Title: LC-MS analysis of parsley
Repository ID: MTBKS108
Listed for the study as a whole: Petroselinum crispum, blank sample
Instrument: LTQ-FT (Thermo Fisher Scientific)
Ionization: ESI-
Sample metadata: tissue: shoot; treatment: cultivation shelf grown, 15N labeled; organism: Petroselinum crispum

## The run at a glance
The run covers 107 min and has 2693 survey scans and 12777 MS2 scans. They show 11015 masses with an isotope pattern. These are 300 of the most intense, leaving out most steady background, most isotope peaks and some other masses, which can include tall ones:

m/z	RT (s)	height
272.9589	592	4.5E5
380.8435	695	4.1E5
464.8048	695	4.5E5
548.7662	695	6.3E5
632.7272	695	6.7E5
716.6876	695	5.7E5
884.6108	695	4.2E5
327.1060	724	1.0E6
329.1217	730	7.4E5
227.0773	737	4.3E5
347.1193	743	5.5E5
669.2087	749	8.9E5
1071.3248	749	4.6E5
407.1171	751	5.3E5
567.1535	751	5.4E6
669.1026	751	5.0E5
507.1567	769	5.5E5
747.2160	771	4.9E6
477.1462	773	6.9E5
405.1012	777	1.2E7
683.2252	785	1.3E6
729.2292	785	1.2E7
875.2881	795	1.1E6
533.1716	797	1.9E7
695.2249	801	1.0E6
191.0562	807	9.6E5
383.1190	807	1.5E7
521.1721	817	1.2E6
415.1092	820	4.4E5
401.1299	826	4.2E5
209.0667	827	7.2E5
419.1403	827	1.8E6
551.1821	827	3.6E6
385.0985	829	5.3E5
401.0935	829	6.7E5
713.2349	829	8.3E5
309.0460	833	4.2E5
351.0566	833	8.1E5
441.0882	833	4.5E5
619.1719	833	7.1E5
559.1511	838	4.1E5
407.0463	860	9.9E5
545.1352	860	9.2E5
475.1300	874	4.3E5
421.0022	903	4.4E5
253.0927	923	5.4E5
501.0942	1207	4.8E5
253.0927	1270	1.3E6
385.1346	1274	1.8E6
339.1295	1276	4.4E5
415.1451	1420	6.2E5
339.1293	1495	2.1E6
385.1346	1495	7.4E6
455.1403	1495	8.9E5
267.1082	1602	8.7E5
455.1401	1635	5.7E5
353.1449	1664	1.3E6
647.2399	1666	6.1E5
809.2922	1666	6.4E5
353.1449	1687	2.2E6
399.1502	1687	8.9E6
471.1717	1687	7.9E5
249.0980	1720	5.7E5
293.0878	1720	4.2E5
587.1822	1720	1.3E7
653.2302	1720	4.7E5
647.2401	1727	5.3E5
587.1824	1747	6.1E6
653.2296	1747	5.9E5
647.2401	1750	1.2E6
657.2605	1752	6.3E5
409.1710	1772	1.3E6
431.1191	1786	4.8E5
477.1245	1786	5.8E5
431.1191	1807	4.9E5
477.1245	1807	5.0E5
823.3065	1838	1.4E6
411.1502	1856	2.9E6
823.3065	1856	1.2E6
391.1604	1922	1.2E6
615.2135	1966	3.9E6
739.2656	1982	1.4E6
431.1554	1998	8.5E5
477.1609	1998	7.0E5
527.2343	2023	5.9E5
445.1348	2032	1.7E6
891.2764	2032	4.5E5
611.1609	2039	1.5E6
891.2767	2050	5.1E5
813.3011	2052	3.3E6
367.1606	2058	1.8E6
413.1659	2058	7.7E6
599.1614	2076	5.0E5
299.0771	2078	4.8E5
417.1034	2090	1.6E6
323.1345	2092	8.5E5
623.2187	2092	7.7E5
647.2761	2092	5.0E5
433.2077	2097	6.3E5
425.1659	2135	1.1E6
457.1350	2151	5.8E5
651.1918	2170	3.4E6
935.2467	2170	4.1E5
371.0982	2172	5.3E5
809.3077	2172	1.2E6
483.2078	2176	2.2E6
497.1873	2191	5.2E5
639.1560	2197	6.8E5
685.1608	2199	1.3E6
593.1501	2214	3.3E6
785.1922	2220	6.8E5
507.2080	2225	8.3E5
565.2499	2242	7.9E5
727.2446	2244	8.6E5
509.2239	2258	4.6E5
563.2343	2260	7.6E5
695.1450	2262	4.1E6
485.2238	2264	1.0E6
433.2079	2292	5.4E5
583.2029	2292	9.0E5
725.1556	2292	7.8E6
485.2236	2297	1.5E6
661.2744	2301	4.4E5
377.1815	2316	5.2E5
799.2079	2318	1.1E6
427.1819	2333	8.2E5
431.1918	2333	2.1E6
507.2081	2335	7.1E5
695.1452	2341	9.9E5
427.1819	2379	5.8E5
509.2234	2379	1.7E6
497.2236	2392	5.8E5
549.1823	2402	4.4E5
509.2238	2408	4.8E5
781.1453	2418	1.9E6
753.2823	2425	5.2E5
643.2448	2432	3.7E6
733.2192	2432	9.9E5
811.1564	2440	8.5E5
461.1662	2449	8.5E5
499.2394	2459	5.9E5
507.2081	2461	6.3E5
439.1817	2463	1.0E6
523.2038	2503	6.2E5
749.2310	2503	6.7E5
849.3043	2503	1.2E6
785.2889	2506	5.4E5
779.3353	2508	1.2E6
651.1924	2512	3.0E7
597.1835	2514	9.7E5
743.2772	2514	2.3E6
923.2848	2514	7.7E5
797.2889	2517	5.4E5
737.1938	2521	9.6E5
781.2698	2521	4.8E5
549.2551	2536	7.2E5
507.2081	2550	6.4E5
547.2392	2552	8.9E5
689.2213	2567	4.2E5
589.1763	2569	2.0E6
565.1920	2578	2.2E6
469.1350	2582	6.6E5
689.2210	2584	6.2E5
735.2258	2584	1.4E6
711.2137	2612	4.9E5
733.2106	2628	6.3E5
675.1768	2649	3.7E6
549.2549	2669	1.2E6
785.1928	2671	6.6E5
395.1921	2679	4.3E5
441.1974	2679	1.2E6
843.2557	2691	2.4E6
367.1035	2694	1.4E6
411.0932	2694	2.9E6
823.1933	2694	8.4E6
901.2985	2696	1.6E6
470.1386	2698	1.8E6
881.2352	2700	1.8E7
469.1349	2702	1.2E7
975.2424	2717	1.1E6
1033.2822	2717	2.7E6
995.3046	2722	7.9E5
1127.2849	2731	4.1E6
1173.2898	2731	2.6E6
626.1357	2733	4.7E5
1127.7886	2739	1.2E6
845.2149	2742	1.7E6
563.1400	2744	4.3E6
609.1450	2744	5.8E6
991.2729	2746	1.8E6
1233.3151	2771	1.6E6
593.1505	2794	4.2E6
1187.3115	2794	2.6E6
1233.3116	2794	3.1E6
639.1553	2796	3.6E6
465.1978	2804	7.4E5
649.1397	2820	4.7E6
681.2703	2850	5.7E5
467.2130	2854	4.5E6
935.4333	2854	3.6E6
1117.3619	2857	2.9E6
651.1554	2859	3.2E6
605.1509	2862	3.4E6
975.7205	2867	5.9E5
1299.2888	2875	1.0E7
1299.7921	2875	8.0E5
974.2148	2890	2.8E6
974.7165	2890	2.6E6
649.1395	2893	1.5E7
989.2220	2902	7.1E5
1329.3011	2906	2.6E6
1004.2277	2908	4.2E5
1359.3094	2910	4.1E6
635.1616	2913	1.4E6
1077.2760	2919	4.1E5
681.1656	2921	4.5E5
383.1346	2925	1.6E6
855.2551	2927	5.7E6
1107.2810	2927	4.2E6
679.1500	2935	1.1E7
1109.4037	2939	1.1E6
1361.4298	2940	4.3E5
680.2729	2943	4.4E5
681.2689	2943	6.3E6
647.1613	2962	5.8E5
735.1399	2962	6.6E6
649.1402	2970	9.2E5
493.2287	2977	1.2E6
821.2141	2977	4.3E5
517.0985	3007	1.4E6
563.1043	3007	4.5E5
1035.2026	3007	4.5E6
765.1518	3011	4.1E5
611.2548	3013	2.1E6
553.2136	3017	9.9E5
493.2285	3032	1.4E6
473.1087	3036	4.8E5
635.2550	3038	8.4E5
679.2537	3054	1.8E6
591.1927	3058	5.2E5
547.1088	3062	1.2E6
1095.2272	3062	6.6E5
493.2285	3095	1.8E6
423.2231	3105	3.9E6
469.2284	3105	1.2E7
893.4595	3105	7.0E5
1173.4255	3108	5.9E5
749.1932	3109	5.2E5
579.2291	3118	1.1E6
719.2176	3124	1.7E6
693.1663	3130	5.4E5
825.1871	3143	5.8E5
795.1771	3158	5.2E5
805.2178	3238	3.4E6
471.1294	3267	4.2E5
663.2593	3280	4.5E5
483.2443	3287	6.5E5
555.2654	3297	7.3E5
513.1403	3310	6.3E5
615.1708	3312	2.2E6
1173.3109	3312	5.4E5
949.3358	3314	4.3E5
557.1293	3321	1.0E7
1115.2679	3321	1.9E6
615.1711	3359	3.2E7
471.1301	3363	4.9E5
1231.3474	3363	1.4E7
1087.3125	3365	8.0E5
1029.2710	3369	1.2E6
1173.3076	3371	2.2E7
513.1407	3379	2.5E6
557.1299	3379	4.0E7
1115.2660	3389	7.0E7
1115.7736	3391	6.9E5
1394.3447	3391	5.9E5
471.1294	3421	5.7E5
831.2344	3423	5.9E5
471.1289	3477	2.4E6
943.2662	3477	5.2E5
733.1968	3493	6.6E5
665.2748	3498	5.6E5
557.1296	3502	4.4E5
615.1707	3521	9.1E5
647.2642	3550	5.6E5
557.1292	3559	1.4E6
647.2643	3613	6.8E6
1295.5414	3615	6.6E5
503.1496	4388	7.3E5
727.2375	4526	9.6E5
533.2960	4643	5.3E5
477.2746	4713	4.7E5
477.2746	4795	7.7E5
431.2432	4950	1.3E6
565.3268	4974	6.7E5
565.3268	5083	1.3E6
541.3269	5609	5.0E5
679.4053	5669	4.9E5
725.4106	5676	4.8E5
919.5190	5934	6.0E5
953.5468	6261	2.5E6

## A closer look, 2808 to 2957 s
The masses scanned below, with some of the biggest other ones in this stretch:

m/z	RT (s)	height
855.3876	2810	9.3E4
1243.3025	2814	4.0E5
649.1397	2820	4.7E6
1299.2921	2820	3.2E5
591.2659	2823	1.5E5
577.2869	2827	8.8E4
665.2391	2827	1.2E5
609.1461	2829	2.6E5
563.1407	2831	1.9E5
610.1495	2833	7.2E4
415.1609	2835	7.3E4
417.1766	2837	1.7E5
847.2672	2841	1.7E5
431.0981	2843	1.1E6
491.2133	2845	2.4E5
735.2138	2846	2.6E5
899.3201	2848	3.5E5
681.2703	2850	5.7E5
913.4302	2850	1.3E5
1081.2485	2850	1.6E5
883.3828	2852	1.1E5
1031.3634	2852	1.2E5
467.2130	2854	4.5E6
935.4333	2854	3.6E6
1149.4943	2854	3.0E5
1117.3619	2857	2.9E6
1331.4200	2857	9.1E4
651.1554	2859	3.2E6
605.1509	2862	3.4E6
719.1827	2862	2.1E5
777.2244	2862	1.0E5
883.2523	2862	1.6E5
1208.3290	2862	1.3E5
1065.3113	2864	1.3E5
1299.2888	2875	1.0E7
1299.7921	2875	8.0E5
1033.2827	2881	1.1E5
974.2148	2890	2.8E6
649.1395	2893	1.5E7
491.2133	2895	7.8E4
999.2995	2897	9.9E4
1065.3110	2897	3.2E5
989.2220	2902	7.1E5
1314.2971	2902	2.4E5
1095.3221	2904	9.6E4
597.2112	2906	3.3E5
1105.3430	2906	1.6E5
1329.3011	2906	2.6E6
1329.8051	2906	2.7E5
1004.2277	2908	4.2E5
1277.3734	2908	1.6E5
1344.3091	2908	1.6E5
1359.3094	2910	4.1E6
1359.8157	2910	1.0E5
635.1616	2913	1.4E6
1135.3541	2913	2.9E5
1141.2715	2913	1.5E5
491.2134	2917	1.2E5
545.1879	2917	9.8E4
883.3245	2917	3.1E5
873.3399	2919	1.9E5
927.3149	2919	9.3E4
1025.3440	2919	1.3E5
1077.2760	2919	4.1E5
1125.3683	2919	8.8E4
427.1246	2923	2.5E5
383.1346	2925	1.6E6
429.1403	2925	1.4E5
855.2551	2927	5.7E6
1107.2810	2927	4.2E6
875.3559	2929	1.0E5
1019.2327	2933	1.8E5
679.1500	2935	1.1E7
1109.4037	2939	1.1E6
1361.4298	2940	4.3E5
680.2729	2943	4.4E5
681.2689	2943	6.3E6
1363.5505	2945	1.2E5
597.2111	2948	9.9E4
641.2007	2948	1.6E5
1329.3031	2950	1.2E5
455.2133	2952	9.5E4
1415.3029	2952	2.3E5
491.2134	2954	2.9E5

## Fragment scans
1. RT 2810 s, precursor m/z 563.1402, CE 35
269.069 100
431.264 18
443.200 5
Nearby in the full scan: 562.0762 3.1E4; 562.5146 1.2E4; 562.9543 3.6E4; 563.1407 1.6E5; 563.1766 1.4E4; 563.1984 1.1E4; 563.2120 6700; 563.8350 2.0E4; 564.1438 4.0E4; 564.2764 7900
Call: Tentative composition C26H27O14-. Another ion of the same compound would help confirm this.

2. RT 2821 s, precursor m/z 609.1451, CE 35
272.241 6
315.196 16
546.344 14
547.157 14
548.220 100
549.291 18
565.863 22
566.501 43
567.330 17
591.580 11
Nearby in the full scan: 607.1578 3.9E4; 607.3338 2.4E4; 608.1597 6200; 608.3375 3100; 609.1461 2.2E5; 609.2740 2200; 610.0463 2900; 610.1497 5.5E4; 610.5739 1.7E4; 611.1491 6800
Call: Tentative composition C27H29O16-. Some main peaks are unassigned, so the spectrum may be mixed.

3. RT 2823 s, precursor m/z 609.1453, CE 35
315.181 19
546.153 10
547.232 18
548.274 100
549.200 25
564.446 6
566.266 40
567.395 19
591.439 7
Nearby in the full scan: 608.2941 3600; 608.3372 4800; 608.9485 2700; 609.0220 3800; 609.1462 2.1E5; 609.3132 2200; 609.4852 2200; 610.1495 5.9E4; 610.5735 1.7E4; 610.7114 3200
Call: Tentative composition C27H29O16-. Some main peaks are unassigned, so the spectrum may be mixed.

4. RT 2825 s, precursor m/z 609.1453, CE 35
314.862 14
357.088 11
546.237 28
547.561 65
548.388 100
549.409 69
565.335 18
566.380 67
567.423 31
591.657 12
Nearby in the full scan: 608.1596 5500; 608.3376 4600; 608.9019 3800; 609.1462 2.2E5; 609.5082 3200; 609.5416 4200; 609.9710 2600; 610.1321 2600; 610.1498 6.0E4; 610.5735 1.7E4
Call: Tentative composition C27H29O16-. Some main peaks are unassigned, so the spectrum may be mixed.

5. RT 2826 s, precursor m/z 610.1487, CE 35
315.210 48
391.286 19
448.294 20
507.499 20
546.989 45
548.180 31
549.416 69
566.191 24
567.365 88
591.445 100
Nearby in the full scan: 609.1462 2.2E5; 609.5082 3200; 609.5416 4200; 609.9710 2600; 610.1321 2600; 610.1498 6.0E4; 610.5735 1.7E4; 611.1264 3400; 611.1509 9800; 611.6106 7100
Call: Tentative composition C27H29O16-. What was isolated is the M+1 isotope of that ion.

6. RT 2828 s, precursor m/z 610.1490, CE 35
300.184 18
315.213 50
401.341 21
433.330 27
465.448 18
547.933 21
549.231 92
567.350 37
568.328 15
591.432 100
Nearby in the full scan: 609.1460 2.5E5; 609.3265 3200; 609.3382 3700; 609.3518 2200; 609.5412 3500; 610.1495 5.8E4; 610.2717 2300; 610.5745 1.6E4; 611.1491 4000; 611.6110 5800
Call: Tentative composition C27H29O16-. What was isolated is the M+1 isotope of that ion.

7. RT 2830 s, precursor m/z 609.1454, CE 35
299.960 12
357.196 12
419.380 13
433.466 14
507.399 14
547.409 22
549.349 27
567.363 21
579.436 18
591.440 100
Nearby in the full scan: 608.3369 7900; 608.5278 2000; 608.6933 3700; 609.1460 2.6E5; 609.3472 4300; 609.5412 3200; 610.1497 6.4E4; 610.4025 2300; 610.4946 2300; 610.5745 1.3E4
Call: Tentative composition C27H29O16-. Some main peaks are unassigned, so the spectrum may be mixed.

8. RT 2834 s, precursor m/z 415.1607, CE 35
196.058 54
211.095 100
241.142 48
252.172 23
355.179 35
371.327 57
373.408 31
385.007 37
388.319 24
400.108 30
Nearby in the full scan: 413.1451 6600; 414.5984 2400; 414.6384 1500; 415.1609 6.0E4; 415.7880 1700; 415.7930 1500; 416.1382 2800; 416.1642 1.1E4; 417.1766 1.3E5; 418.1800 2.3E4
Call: Tentative composition C19H27O10-. Some main peaks are unassigned, so the spectrum may be mixed.

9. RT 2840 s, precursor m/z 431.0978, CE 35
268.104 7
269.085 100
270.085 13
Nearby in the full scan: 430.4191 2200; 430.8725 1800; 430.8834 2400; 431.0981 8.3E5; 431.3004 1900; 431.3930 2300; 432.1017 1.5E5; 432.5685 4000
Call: The ion is C21H19O10-. This scan alone may not settle the call. Some main peaks are unassigned, so the spectrum may be mixed.

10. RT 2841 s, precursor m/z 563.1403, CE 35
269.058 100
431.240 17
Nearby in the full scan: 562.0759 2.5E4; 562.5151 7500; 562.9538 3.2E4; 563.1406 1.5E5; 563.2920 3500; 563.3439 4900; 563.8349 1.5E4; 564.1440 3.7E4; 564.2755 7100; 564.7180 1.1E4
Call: The ion is C26H27O14-. This scan alone may not settle the call. Some main peaks are unassigned, so the spectrum may be mixed.

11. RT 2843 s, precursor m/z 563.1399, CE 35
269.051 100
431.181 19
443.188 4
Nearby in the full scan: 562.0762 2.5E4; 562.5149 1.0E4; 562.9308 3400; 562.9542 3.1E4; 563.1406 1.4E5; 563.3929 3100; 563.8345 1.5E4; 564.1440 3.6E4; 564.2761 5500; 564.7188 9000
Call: Ion C26H27O14-, likely [M-H]- of C26H28O14; structure open. Estimated probability 0.92.
Peaks:
m/z 269.051 C8H13O10-
Candidates for C26H28O14 [M-H]-, with the chance of each:
Apiin, O=c1cc(-c2ccc(O)cc2)oc2cc(OC3OC(CO)C(O)C(O)C3OC3OCC(O)(CO)C3O)cc(O)c12, p=18%
something else, p=82%

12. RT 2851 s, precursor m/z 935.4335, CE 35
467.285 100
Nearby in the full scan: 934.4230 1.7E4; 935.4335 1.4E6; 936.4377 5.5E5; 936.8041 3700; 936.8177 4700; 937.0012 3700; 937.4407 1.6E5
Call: Ion C40H71O24-, likely [2M-H]- of C20H36O12; structure open. Another ion of the same compound would help confirm this. Estimated probability 0.80.
Peaks:
m/z 467.285 C22H43O10-

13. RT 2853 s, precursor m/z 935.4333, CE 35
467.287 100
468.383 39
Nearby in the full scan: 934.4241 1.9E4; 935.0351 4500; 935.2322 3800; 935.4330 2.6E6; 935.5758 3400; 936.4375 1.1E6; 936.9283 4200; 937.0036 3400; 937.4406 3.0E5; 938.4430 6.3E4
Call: Tentative composition C40H71O24-. Another ion of the same compound would help confirm this. Estimated probability 0.65.
Peaks:
m/z 467.287 C22H43O10-

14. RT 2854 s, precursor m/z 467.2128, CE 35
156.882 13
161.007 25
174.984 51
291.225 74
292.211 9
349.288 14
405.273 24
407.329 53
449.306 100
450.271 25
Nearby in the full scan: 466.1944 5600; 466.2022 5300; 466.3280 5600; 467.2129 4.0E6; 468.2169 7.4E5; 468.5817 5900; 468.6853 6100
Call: The ion is C20H35O12-. This scan alone may not settle the call. Some main peaks are unassigned, so the spectrum may be mixed.

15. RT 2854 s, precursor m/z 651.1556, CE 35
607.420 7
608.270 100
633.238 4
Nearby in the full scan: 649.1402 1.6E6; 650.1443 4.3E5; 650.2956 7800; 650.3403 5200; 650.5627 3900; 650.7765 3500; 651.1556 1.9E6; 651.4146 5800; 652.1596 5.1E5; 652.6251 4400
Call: Tentative composition C29H31O17-. Another ion of the same compound would help confirm this. Some main peaks are unassigned, so the spectrum may be mixed.

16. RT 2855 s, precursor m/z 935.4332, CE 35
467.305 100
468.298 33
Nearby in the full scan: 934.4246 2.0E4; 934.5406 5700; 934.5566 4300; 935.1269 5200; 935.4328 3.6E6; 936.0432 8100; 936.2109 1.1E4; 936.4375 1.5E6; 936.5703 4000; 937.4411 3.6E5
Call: The ion is C40H71O24-. Another ion of the same compound would help confirm this.

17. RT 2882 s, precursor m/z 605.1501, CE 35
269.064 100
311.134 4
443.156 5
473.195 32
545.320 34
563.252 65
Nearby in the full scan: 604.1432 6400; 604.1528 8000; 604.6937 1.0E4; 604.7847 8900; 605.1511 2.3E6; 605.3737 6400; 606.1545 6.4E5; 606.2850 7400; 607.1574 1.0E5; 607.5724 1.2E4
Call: Tentative composition C28H29O15-. Some main peaks are unassigned, so the spectrum may be mixed.

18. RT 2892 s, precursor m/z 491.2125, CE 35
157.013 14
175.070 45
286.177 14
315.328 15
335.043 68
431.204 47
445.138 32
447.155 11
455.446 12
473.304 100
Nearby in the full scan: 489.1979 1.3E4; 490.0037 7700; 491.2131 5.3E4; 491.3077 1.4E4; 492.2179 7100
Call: Tentative composition C22H35O12-. This scan alone may not settle the call. Some main peaks are unassigned, so the spectrum may be mixed.

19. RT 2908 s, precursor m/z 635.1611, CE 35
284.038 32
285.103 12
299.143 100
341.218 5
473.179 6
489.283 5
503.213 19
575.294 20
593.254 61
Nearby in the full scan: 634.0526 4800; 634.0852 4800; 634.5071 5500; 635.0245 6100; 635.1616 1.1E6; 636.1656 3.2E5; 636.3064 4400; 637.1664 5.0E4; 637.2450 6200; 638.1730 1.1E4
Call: Tentative composition C29H31O16-.

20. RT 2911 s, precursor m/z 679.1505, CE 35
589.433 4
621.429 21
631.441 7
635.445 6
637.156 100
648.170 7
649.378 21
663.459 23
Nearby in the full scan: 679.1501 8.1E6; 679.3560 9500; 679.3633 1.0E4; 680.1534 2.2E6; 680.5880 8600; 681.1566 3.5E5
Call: The ion is C30H31O18-. This scan alone may not settle the call. Some main peaks are unassigned, so the spectrum may be mixed.

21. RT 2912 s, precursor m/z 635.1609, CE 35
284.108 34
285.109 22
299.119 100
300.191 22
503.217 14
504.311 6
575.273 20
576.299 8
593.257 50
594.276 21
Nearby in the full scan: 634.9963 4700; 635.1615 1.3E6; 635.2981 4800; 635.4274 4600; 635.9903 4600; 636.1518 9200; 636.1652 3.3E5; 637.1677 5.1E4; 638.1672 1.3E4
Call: The ion is C29H31O16-. This scan alone may not settle the call. Some main peaks are unassigned, so the spectrum may be mixed.

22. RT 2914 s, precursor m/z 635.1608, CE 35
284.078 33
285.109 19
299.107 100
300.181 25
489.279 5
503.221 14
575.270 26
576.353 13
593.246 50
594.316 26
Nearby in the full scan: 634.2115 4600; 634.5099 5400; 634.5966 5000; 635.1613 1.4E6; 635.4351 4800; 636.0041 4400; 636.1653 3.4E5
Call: The ion is C29H31O16-. This scan alone may not settle the call. Some main peaks are unassigned, so the spectrum may be mixed.

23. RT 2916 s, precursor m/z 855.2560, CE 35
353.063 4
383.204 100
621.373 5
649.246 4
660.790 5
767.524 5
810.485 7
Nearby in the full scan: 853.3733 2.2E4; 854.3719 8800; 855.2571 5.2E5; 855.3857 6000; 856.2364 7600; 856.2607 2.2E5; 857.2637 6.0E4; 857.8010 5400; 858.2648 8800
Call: Tentative composition C38H47O22-. This scan alone may not settle the call.

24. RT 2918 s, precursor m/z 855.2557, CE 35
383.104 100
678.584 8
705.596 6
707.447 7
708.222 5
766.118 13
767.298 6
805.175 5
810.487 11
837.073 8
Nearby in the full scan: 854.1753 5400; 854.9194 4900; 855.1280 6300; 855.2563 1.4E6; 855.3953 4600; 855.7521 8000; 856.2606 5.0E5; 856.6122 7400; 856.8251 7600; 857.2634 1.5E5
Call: Tentative composition C38H47O22-. Estimated probability 0.54.
Peaks:
m/z 383.104 C10H23O15-

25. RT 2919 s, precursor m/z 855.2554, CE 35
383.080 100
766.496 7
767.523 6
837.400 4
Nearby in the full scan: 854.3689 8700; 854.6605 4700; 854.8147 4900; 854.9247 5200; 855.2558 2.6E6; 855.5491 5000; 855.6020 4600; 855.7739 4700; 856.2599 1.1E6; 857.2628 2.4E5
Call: Tentative composition C38H47O22-. This scan alone may not settle the call.

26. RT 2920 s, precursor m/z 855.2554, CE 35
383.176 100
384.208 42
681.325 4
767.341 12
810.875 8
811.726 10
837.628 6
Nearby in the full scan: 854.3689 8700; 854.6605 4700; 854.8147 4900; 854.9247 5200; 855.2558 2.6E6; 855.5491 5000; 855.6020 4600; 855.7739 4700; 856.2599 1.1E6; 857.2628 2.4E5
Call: Tentative composition C38H47O22-. This scan alone may not settle the call. Some main peaks are unassigned, so the spectrum may be mixed.

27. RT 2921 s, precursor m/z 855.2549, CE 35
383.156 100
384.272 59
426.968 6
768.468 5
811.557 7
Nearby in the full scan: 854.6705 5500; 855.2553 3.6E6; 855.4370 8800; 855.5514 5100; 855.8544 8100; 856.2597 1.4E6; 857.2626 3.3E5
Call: Tentative composition C38H47O22-. This scan alone may not settle the call. Estimated probability 0.70.
Peaks:
m/z 383.156 C15H27O11-

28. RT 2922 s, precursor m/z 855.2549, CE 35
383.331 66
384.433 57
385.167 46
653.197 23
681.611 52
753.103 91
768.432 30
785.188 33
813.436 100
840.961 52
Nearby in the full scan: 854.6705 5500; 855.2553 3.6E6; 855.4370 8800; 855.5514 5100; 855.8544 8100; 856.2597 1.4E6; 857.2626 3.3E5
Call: Tentative composition C38H47O22-. This scan alone may not settle the call. Some main peaks are unassigned, so the spectrum may be mixed.

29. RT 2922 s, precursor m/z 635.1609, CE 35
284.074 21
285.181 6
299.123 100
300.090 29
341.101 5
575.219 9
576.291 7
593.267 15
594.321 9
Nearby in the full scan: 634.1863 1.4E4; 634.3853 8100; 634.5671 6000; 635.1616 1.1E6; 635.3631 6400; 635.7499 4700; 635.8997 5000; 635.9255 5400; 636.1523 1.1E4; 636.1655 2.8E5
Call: Tentative composition C29H31O16-. This scan alone may not settle the call. Some main peaks are unassigned, so the spectrum may be mixed.

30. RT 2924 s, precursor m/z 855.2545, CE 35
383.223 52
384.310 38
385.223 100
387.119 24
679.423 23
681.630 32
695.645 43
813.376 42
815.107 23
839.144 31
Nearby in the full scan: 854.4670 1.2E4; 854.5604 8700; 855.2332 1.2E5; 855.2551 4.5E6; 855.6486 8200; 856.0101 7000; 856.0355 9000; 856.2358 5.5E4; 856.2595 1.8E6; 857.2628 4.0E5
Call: Tentative composition C38H47O22-. This scan alone may not settle the call. Some main peaks are unassigned, so the spectrum may be mixed.

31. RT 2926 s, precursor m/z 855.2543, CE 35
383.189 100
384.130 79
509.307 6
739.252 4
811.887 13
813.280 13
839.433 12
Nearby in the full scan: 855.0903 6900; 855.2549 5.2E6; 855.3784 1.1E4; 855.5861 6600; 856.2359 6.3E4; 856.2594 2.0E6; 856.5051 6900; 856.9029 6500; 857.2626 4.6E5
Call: Tentative composition C38H47O22-. This scan alone may not settle the call.

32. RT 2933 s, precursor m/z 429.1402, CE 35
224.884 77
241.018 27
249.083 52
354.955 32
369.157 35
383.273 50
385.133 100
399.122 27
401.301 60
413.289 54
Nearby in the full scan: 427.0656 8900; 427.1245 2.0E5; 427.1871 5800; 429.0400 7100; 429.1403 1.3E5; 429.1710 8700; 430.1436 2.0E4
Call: The ion is C19H25O11-. Another ion of the same compound would help confirm this. Some main peaks are unassigned, so the spectrum may be mixed.

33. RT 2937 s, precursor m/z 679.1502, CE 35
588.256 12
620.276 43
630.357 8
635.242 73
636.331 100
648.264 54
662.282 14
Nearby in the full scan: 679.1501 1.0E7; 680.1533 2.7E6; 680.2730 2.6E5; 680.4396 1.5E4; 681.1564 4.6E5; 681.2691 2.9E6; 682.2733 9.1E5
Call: The ion is C30H31O18-. This scan alone may not settle the call. Some main peaks are unassigned, so the spectrum may be mixed.

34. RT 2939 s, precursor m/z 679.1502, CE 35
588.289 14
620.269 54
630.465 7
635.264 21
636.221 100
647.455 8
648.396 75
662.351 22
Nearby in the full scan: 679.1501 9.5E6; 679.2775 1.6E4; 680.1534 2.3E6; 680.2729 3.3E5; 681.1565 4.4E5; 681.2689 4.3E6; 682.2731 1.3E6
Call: The ion is C30H31O18-. This scan alone may not settle the call. Some main peaks are unassigned, so the spectrum may be mixed.

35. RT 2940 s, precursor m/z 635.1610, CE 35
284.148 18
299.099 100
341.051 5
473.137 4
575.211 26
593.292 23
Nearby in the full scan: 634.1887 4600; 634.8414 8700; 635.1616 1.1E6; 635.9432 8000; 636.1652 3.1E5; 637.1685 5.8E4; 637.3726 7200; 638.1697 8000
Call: Tentative composition C29H31O16-. This scan alone may not settle the call. Estimated probability 0.78.
Peaks:
m/z 299.099 C10H19O10-
m/z 341.051 C14H13O10-

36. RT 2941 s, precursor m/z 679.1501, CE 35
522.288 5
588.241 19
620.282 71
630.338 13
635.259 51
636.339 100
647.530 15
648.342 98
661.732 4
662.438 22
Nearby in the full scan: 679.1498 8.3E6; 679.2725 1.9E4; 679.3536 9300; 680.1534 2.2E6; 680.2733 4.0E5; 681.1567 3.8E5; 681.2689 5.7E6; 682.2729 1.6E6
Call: The ion is C30H31O18-. This scan alone may not settle the call. Some main peaks are unassigned, so the spectrum may be mixed.

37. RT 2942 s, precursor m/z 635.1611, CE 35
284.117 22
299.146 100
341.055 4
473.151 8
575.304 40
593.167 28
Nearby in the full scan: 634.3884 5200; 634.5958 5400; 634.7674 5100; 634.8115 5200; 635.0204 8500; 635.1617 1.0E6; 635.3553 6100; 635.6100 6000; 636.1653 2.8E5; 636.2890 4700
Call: The ion is C29H31O16-. This scan alone may not settle the call.

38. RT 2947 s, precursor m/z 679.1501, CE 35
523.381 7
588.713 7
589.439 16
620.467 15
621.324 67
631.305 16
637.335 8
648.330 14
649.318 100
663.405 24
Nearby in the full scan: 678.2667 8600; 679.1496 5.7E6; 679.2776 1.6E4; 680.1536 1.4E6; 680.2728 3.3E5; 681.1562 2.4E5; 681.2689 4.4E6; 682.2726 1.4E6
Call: The ion is C30H31O18-. This scan alone may not settle the call. Some main peaks are unassigned, so the spectrum may be mixed.

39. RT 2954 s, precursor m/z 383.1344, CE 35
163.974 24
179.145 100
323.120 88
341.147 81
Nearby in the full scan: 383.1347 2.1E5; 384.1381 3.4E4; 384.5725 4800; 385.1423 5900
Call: Tentative composition C18H23O9-. This scan alone may not settle the call. Some main peaks are unassigned, so the spectrum may be mixed.

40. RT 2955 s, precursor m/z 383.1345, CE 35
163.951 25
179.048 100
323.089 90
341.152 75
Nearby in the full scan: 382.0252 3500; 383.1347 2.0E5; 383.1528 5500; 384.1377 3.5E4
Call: Tentative composition C18H23O9-. This scan alone may not settle the call. Some main peaks are unassigned, so the spectrum may be mixed.

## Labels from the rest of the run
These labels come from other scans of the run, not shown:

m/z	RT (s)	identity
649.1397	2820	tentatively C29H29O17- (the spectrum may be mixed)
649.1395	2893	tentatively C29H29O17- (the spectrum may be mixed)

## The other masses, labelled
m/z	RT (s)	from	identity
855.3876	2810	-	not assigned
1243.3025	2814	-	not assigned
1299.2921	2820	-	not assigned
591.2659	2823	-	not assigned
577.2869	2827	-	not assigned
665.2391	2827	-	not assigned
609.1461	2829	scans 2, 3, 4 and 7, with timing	probably [M+HCOO]- of the molecule that gives 563.1407 (C26H28O14)
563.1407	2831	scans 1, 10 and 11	probably C26H28O14 [M-H]-
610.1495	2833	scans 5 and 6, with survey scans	probably an isotope peak of 609.1461
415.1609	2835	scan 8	tentatively C19H27O10- (the spectrum may be mixed)
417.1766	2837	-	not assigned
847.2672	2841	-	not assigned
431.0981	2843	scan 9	probably C21H19O10- (the spectrum may be mixed)
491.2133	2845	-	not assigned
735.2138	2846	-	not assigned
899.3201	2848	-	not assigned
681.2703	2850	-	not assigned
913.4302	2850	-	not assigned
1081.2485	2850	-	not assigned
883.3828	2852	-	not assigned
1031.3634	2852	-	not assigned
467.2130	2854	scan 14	probably C20H35O12- (the spectrum may be mixed)
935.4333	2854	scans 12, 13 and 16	probably C20H36O12 [2M-H]-
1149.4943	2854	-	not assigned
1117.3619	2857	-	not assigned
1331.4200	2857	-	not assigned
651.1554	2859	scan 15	tentatively C29H31O17- (the spectrum may be mixed)
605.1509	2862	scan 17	tentatively C28H29O15- (the spectrum may be mixed)
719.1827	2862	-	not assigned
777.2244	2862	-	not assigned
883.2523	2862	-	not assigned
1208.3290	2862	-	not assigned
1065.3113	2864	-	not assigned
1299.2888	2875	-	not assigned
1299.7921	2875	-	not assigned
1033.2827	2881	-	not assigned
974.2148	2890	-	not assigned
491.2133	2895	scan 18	tentatively C22H35O12- (the spectrum may be mixed)
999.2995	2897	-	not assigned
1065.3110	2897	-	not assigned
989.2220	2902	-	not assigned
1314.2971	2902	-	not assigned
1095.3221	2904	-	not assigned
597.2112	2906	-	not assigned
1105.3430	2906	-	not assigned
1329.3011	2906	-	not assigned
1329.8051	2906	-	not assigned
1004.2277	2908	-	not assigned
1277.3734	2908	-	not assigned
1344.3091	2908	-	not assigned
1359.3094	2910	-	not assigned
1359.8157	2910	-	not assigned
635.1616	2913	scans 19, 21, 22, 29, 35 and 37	tentatively C29H31O16-
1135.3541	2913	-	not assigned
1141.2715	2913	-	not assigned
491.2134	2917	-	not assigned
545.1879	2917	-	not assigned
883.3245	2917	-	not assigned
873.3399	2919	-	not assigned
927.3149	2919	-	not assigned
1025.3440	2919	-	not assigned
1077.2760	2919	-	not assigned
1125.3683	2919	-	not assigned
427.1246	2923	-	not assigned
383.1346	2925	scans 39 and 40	tentatively C18H23O9- (the spectrum may be mixed)
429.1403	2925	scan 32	probably C19H25O11- (the spectrum may be mixed)
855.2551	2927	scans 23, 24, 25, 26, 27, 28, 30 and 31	tentatively C38H47O22-
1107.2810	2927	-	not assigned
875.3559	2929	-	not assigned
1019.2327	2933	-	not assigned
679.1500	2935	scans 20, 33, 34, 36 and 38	probably C30H31O18- (the spectrum may be mixed)
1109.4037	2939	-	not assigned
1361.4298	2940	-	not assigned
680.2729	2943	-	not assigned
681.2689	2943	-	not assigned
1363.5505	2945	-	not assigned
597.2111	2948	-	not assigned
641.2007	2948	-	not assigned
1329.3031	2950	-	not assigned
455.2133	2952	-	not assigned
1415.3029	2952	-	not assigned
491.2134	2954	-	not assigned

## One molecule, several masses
- At 2831 s, 2 masses probably come from one molecule, C26H28O14: 563.1407 [M-H]- and 609.1461 [M+HCOO]-.